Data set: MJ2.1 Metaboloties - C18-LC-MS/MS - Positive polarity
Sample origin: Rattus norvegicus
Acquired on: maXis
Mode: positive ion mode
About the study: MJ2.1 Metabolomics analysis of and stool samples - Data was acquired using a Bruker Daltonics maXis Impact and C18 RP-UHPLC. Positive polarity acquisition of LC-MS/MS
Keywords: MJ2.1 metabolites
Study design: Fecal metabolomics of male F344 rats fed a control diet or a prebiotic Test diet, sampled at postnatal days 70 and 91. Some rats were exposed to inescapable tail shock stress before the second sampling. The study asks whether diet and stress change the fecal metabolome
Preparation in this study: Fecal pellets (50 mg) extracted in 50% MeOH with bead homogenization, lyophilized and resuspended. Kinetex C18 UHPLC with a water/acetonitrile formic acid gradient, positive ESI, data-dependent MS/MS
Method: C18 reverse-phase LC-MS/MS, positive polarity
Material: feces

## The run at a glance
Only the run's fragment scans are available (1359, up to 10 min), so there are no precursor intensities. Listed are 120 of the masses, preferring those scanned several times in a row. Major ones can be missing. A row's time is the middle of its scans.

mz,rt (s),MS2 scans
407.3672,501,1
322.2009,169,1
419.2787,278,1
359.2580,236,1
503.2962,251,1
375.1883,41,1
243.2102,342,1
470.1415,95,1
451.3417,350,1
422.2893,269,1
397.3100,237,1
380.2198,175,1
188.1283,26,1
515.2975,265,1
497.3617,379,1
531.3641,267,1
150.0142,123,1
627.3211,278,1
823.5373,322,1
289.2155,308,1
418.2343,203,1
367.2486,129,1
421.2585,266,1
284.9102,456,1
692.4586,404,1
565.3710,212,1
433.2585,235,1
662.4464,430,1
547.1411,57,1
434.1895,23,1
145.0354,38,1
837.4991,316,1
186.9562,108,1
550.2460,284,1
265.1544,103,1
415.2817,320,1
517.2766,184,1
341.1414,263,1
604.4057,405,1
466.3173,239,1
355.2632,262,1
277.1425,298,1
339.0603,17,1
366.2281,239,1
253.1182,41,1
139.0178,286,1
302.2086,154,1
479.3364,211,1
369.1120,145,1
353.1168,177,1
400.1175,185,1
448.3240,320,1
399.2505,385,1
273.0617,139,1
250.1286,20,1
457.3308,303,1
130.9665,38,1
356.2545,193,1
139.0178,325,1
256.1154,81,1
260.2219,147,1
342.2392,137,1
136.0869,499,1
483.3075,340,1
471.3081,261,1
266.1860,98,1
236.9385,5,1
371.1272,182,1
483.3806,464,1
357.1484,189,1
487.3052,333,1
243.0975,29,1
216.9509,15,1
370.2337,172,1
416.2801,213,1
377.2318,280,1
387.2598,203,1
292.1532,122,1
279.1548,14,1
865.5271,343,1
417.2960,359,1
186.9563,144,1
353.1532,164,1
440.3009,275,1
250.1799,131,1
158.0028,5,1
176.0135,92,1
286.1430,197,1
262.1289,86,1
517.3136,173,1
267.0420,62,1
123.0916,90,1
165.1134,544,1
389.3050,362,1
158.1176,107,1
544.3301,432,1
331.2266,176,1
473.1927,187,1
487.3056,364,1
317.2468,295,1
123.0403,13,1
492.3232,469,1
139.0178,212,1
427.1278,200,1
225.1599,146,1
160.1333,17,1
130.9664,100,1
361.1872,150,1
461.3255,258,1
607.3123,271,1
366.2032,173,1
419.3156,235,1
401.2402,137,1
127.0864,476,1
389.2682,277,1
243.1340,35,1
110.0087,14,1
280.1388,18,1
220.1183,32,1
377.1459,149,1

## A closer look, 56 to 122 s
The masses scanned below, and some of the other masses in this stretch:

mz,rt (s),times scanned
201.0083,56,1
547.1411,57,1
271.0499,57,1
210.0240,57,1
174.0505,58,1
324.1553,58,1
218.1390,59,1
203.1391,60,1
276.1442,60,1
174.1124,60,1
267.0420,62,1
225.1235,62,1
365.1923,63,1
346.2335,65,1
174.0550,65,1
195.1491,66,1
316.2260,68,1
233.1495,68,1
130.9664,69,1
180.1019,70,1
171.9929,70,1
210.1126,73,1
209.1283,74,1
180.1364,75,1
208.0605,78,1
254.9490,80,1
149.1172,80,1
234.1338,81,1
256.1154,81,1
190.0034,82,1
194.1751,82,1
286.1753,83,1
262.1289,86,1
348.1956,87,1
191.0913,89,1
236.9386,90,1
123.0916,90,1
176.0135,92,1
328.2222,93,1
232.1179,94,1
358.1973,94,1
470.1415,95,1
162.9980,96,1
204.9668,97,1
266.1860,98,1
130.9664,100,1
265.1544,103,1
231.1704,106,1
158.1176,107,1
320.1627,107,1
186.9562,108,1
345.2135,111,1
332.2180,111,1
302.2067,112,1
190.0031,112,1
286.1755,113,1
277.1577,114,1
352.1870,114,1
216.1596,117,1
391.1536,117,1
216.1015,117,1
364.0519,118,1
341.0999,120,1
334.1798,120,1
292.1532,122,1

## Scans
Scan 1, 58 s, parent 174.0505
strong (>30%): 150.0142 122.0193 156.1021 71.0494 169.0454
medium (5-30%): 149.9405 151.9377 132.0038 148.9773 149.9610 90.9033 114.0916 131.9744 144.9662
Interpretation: Ion formula probably C5H8N3O4+. Some main peaks are unassigned, so the spectrum may be mixed.

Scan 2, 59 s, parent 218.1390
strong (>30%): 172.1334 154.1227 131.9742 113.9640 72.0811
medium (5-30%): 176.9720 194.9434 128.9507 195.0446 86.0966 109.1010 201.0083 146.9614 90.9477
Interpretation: Ion formula C10H20NO4+; adduct and structure open. Confidence 1.00.
Assigned peaks: 72.0811: C4H10N+; 86.0966: C5H12N+; 109.1010: C8H13+; 154.1227: C9H16NO+ (CH2O2 + H2O lost); 172.1334: C9H18NO2+ (CH2O2 lost)

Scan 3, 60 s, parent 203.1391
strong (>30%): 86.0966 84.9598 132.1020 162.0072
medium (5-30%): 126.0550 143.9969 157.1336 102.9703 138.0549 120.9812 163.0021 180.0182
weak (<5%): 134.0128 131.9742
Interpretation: C9H19N2O3+; most likely C9H18N2O3 as [M+H]+. No structure assigned. Confidence 0.99.
Ranked candidates for C9H18N2O3 [M+H]+: Ala-Ile, CCC(C)C(NC(=O)C(C)N)C(=O)O, p=0.08; Ala-Leu, CC(C)CC(NC(=O)C(C)N)C(=O)O, p=0.06; other, p=0.86
Assigned peaks: 86.0966: C5H12N+; 126.0550: C6H8NO2+; 132.1020: C6H14NO2+ (C3H5NO lost); 157.1336: C8H17N2O+ (CH2O2 lost)

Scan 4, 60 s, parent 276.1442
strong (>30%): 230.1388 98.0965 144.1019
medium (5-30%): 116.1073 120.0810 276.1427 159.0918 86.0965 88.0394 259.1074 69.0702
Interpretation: C12H22NO6+; most likely C12H21NO6 as [M+H]+. No structure assigned. Confidence 0.99.
Assigned peaks: 69.0702: C5H9+; 86.0965: C5H12N+; 88.0394: C3H6NO2+; 98.0965: C6H12N+; 116.1073: C6H14NO+; 120.0810: C8H10N+; 144.1019: C7H14NO2+; 230.1388: C11H20NO4+ (CH2O2 lost); 276.1427: C12H22NO6+ precursor

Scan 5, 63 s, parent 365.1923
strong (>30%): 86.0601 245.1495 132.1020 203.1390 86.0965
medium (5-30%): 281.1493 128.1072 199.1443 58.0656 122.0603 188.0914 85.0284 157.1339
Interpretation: C15H29N2O8+; most likely C15H28N2O8 as [M+H]+. No structure assigned. Confidence 0.95. Class: Carboxylic acids and derivatives.
Assigned peaks: 58.0656: C3H8N+; 85.0284: C4H5O2+; 86.0601: C4H8NO+; 86.0965: C5H12N+; 122.0603: C7H8NO+; 128.1072: C7H14NO+; 132.1020: C6H14NO2+; 157.1339: C8H17N2O+; 188.0914: C8H14NO4+; 199.1443: C10H19N2O2+; 203.1390: C9H19N2O3+; 245.1495: C11H21N2O4+; 281.1493: C14H21N2O4+

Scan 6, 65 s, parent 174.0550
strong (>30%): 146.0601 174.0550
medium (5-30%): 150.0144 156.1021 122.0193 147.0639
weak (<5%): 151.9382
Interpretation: C10H8NO2+; most likely C10H7NO2 as [M+H]+. No structure assigned. Confidence 0.98.
Ranked candidates for C10H7NO2 [M+H]+: 2-quinolinecarboxylic acid, O=C(O)c1ccc2ccccc2n1, p=0.38; other, p=0.62
Assigned peaks: 146.0601: C9H8NO+ (CO lost); 174.0550: C10H8NO2+ precursor

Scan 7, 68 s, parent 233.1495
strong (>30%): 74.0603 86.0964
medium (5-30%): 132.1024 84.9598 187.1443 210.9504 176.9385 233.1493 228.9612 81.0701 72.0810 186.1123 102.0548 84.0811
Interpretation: C10H21N2O4+; most likely C10H20N2O4 as [M+H]+. No structure assigned. Confidence 0.97.
Ranked candidates for C10H20N2O4 [M+H]+: Threonylleucine, CC(C)CC(NC(=O)C(N)C(C)O)C(=O)O, p=0.17; Thr-Ile, CCC(C)C(NC(=O)C(N)C(C)O)C(=O)O, p=0.08; other, p=0.75
Assigned peaks: 72.0810: C4H10N+; 74.0603: C3H8NO+; 81.0701: C6H9+; 84.0811: C5H10N+; 86.0964: C5H12N+; 102.0548: C4H8NO2+; 132.1024: C6H14NO2+; 186.1123: C9H16NO3+ (CH5NO lost); 187.1443: C9H19N2O2+ (CH2O2 lost); 233.1493: C10H21N2O4+ precursor

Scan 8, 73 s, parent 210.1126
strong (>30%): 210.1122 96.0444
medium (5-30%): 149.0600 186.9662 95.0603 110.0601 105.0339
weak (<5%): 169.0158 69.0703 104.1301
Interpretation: Ion formula C11H16NO3+; adduct and structure open. Confidence 0.98.
Assigned peaks: 69.0703: C5H9+; 96.0444: C5H6NO+; 105.0339: C7H5O+; 110.0601: C6H8NO+; 149.0600: C9H9O2+ (C2H7NO lost); 210.1122: C11H16NO3+ precursor

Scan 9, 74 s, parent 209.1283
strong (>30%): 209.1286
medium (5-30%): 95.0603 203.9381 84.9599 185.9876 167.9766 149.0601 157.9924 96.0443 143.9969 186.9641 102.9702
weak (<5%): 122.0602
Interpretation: Ion formula probably C11H17N2O2+.

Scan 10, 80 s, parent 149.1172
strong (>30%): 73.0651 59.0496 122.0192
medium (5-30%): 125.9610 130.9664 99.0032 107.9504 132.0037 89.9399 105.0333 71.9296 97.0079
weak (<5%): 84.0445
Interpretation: C7H17O3+; most likely C7H16O3 as [M+H]+. No structure assigned. Confidence 0.94.
Assigned peaks: 59.0496: C3H7O+ (C4H10O2 lost); 73.0651: C4H9O+ (C3H8O2 lost)

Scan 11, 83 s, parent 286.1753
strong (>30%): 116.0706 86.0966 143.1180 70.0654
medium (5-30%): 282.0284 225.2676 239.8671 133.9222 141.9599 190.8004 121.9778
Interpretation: C13H24N3O4+; most likely C13H23N3O4 as [M+H]+. No structure assigned. Confidence 0.95.
Ranked candidates for C13H23N3O4 [M+H]+: Ala-Val-Pro, CC(N)C(=O)NC(C(=O)N1CCCC1C(=O)O)C(C)C, p=0.51; Val-Ala-Pro, CC(NC(=O)C(N)C(C)C)C(=O)N1CCCC1C(=O)O, p=0.04; CC(C)CC(N)C(=O)NCC(=O)N1CCCC1C(=O)O, p=0.04; other, p=0.41
Assigned peaks: 70.0654: C4H8N+; 86.0966: C5H12N+; 116.0706: C5H10NO2+; 143.1180: C7H15N2O+

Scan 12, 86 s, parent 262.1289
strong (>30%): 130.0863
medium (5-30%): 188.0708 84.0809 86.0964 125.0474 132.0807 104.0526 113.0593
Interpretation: Ion formula probably C11H20NO6+. Confidence 0.51.
Assigned peaks: 84.0809: C5H10N+; 86.0964: C5H12N+; 113.0593: C6H9O2+; 130.0863: C6H12NO2+; 132.0807: C9H10N+

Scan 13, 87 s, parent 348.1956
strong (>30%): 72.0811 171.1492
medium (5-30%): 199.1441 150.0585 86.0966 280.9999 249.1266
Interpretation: Tentatively Val-Val-Met, CSCCC(NC(=O)C(NC(=O)C(N)C(C)C)C(C)C)C(=O)O or a related isomer (C15H29N3O4S, [M+H]+). Confidence 0.54.
Assigned peaks: 72.0811: C4H10N+; 86.0966: C5H12N+; 150.0585: C5H12NO2S+; 171.1492: C9H19N2O+; 199.1441: C10H19N2O2+; 249.1266: C10H21N2O3S+ (C5H9NO lost)

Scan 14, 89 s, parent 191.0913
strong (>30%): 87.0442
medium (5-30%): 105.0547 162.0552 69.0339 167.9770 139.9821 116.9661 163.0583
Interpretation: Ion formula probably C8H15O5+. This spectrum alone may not be enough to confirm it. Confidence 0.84.
Ranked candidates for C8H14O5 [M+H]+: CC(O)CC(=O)OC(C)CC(=O)O, p=0.19; other, p=0.81
Assigned peaks: 69.0339: C4H5O+; 87.0442: C4H7O2+; 105.0547: C4H9O3+ (C4H6O2 lost)

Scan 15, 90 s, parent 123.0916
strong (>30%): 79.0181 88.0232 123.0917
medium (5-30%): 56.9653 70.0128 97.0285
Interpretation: Ion formula probably C7H11N2+. This spectrum alone may not be enough to confirm it. Some main peaks are unassigned, so the spectrum may be mixed.

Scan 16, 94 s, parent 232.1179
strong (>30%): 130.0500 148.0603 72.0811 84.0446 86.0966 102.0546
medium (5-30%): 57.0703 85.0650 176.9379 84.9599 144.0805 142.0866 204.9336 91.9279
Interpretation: C10H18NO5+; most likely C10H17NO5 as [M+H]+. No structure assigned. Confidence 0.95.
Ranked candidates for C10H17NO5 [M+H]+: CC(C)CC(=O)NC(CCC(=O)O)C(=O)O, p=0.32; Glu-C5:0, CCCCC(=O)NC(CCC(=O)O)C(=O)O (in silico), p=0.03; other, p=0.65
Assigned peaks: 57.0703: C4H9+; 72.0811: C4H10N+; 84.0446: C4H6NO+; 85.0650: C5H9O+; 86.0966: C5H12N+; 102.0546: C4H8NO2+; 130.0500: C5H8NO3+; 142.0866: C7H12NO2+ (C3H6O3 lost); 148.0603: C5H10NO4+ (C5H8O lost)

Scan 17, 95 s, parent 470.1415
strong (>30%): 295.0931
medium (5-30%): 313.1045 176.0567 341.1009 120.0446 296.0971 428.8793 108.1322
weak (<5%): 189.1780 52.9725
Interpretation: C20H20N7O7+; most likely C20H19N7O7 as [M+H]+. No structure assigned. Confidence 0.97.
Ranked candidates for C20H19N7O7 [M+H]+: N=c1nc(O)c2nc(CN(C=O)c3ccc(C(=O)NC(CCC(=O)O)C(=O)O)cc3)cnc2[nH]1, p=0.45; other, p=0.55
Assigned peaks: 120.0446: C7H6NO+; 176.0567: C7H6N5O+

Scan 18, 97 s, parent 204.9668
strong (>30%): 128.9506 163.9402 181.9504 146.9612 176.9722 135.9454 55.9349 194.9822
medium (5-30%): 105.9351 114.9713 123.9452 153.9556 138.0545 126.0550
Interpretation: Likely inorganic or metal-containing ion. Confidence 0.80.

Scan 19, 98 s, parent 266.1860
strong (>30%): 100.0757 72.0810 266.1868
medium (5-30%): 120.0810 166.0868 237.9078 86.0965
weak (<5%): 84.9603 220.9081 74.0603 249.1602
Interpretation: C14H24N3O2+ fits the precursor's mass; [M+H]+ of C14H23N3O2. Structure not assigned.
Assigned peaks: 72.0810: C4H10N+; 74.0603: C3H8NO+; 86.0965: C5H12N+; 100.0757: C5H10NO+; 120.0810: C8H10N+; 166.0868: C9H12NO2+; 249.1602: C14H21N2O2+ (NH3 lost); 266.1868: C14H24N3O2+ precursor

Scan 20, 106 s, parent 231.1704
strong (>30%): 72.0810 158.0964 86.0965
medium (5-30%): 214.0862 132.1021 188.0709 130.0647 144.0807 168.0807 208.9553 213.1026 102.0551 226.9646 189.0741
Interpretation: C11H23N2O3+; most likely C11H22N2O3 as [M+H]+. No structure assigned. Confidence 0.95.
Ranked candidates for C11H22N2O3 [M+H]+: Valylleucine, CC(C)CC(NC(=O)C(N)C(C)C)C(=O)O, p=0.20; ValylIsoleucine, CCC(C)C(NC(=O)C(N)C(C)C)C(=O)O, p=0.08; 2-(5-aminopentanoylamino)-4-methylpentanoic acid, CC(C)CC(NC(=O)CCCCN)C(=O)O, p=0.05; other, p=0.67
Assigned peaks: 72.0810: C4H10N+; 86.0965: C5H12N+; 102.0551: C4H8NO2+; 132.1021: C6H14NO2+ (C5H9NO lost)

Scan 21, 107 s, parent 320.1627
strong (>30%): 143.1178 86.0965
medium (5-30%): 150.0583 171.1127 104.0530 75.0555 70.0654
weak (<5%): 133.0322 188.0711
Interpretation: C13H26N3O4S+; most likely C13H25N3O4S as [M+H]+. No structure assigned. Confidence 0.96.
Ranked candidates for C13H25N3O4S [M+H]+: Gly-Ile-Met, CCC(C)C(NC(=O)CN)C(=O)NC(CCSC)C(=O)O, p=0.17; other, p=0.83
Assigned peaks: 70.0654: C4H8N+; 75.0555: C2H7N2O+; 86.0965: C5H12N+; 104.0530: C4H10NS+; 133.0322: C5H9O2S+; 143.1178: C7H15N2O+; 150.0583: C5H12NO2S+; 171.1127: C8H15N2O2+

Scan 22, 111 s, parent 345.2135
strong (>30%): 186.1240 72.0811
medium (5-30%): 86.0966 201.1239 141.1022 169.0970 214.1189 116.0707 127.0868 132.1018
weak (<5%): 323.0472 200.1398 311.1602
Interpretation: C15H29N4O5+; most likely C15H28N4O5 as [M+H]+. No structure assigned. Confidence 0.96.
Ranked candidates for C15H28N4O5 [M+H]+: Asn-Val-Ile, CCC(C)C(NC(=O)C(NC(=O)C(N)CC(N)=O)C(C)C)C(=O)O, p=0.11; Asn-Val-Leu, CC(C)CC(NC(=O)C(NC(=O)C(N)CC(N)=O)C(C)C)C(=O)O, p=0.05; other, p=0.84
Assigned peaks: 72.0811: C4H10N+; 86.0966: C5H12N+; 116.0707: C5H10NO2+; 127.0868: C6H11N2O+; 132.1018: C6H14NO2+; 141.1022: C7H13N2O+; 169.0970: C8H13N2O2+; 186.1240: C8H16N3O2+; 200.1398: C9H18N3O2+; 201.1239: C9H17N2O3+; 214.1189: C9H16N3O3+

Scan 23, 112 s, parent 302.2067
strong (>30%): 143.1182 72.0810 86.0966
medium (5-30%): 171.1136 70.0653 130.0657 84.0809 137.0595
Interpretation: C14H28N3O4+; most likely C14H27N3O4 as [M+H]+. No structure assigned. Confidence 0.98.
Ranked candidates for C14H27N3O4 [M+H]+: Ala-Val-Ile, CCC(C)C(NC(=O)C(NC(=O)C(C)N)C(C)C)C(=O)O, p=0.17; Ala-Val-Leu, CC(C)CC(NC(=O)C(NC(=O)C(C)N)C(C)C)C(=O)O, p=0.12; other, p=0.71
Assigned peaks: 70.0653: C4H8N+; 72.0810: C4H10N+; 84.0809: C5H10N+; 86.0966: C5H12N+; 130.0657: C9H8N+; 137.0595: C8H9O2+; 143.1182: C7H15N2O+; 171.1136: C8H15N2O2+

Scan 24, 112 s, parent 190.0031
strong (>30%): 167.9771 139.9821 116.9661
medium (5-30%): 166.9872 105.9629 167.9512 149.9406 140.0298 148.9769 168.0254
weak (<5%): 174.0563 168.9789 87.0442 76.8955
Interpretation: Likely inorganic or metal-containing ion. Confidence 0.80.

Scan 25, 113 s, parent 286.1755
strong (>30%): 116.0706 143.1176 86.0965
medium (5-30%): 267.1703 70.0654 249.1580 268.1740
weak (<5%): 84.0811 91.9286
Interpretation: C13H24N3O4+; most likely C13H23N3O4 as [M+H]+. No structure assigned. Confidence 0.97.
Ranked candidates for C13H23N3O4 [M+H]+: Gly-Ile-Pro, CCC(C)C(NC(=O)CN)C(=O)N1CCCC1C(=O)O, p=0.46; Gly-Leu-Pro, CC(C)CC(NC(=O)CN)C(=O)N1CCCC1C(=O)O, p=0.04; other, p=0.50
Assigned peaks: 70.0654: C4H8N+; 84.0811: C5H10N+; 86.0965: C5H12N+; 116.0706: C5H10NO2+; 143.1176: C7H15N2O+

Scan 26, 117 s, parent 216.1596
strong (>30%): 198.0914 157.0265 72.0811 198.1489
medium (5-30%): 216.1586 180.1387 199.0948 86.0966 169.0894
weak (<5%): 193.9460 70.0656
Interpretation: C11H22NO3+; most likely C11H21NO3 as [M+H]+. No structure assigned. Some main peaks are unassigned, so the spectrum may be mixed.

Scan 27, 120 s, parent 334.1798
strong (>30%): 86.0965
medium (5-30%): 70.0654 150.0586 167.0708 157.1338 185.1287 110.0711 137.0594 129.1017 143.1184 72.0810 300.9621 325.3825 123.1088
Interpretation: Tentatively Ala-Leu-Met, CSCCC(NC(=O)C(CC(C)C)NC(=O)C(C)N)C(=O)O or a related isomer (C14H27N3O4S, [M+H]+). Confidence 0.51.
Ranked candidates for C14H27N3O4S [M+H]+: Ala-Leu-Met, CSCCC(NC(=O)C(CC(C)C)NC(=O)C(C)N)C(=O)O, p=0.20; Ala-Ile-Met, CCC(C)C(NC(=O)C(C)N)C(=O)NC(CCSC)C(=O)O, p=0.12; other, p=0.68
Assigned peaks: 70.0654: C4H8N+; 72.0810: C4H10N+; 86.0965: C5H12N+; 110.0711: C5H8N3+; 129.1017: C6H13N2O+; 137.0594: C8H9O2+; 143.1184: C7H15N2O+; 150.0586: C5H12NO2S+; 157.1338: C8H17N2O+; 167.0708: C9H11O3+; 185.1287: C9H17N2O2+

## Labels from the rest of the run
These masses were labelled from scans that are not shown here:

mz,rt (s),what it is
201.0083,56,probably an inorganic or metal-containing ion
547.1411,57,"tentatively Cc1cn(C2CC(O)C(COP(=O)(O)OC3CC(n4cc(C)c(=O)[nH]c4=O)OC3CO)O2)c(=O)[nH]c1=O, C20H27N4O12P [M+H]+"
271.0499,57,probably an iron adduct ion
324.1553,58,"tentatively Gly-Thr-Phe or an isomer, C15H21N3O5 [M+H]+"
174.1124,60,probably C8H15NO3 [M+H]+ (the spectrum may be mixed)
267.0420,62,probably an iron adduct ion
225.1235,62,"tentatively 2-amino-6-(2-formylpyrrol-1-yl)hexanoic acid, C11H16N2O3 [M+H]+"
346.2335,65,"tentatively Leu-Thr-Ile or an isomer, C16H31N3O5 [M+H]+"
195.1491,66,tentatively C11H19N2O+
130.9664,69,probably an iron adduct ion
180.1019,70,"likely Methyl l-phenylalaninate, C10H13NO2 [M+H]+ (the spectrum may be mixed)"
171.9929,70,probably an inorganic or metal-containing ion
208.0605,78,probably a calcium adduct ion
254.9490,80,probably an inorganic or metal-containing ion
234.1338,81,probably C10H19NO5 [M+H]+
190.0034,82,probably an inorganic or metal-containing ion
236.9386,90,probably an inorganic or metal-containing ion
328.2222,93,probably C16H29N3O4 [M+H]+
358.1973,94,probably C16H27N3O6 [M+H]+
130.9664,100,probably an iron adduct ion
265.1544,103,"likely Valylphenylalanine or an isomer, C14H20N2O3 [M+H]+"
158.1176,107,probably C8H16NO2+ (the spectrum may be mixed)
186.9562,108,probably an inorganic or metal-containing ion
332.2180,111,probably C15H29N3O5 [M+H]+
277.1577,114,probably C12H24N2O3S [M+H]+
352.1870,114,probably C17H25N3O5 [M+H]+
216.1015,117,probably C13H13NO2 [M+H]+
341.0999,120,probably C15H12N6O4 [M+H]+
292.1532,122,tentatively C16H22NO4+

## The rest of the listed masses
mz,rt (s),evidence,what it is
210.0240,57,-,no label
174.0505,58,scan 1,tentatively C5H8N3O4+ (the spectrum may be mixed)
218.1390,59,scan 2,C10H20NO4+
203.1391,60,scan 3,probably C9H18N2O3 [M+H]+
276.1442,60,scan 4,probably C12H21NO6 [M+H]+
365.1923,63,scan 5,probably C15H28N2O8 [M+H]+
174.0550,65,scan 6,probably C10H7NO2 [M+H]+
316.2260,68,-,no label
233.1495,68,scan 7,probably C10H20N2O4 [M+H]+
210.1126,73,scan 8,C11H16NO3+
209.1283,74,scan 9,tentatively C11H17N2O2+
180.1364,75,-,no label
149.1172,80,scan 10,probably C7H16O3 [M+H]+
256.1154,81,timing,probably [M+Na]+ of the molecule that gives 234.1338 (C10H19NO5)
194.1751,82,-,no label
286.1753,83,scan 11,probably C13H23N3O4 [M+H]+
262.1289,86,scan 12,tentatively C11H20NO6+
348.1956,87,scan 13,"tentatively Val-Val-Met or an isomer, C15H29N3O4S [M+H]+"
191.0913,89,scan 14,tentatively C8H15O5+
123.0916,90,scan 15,tentatively C7H11N2+ (the spectrum may be mixed)
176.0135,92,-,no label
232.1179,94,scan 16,probably C10H17NO5 [M+H]+
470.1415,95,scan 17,probably C20H19N7O7 [M+H]+
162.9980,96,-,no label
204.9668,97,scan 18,probably an inorganic or metal-containing ion
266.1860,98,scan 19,probably C14H23N3O2 [M+H]+
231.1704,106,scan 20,probably C11H22N2O3 [M+H]+
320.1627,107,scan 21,probably C13H25N3O4S [M+H]+
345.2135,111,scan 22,probably C15H28N4O5 [M+H]+
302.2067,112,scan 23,probably C14H27N3O4 [M+H]+
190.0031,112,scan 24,probably an inorganic or metal-containing ion
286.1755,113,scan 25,probably C13H23N3O4 [M+H]+
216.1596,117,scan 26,probably C11H21NO3 [M+H]+ (the spectrum may be mixed)
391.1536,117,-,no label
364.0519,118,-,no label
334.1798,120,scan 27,"tentatively Ala-Leu-Met or an isomer, C14H27N3O4S [M+H]+"

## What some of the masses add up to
- At 81 s, 2 masses probably come from one molecule, C10H19NO5: 234.1338 [M+H]+ and 256.1154 [M+Na]+.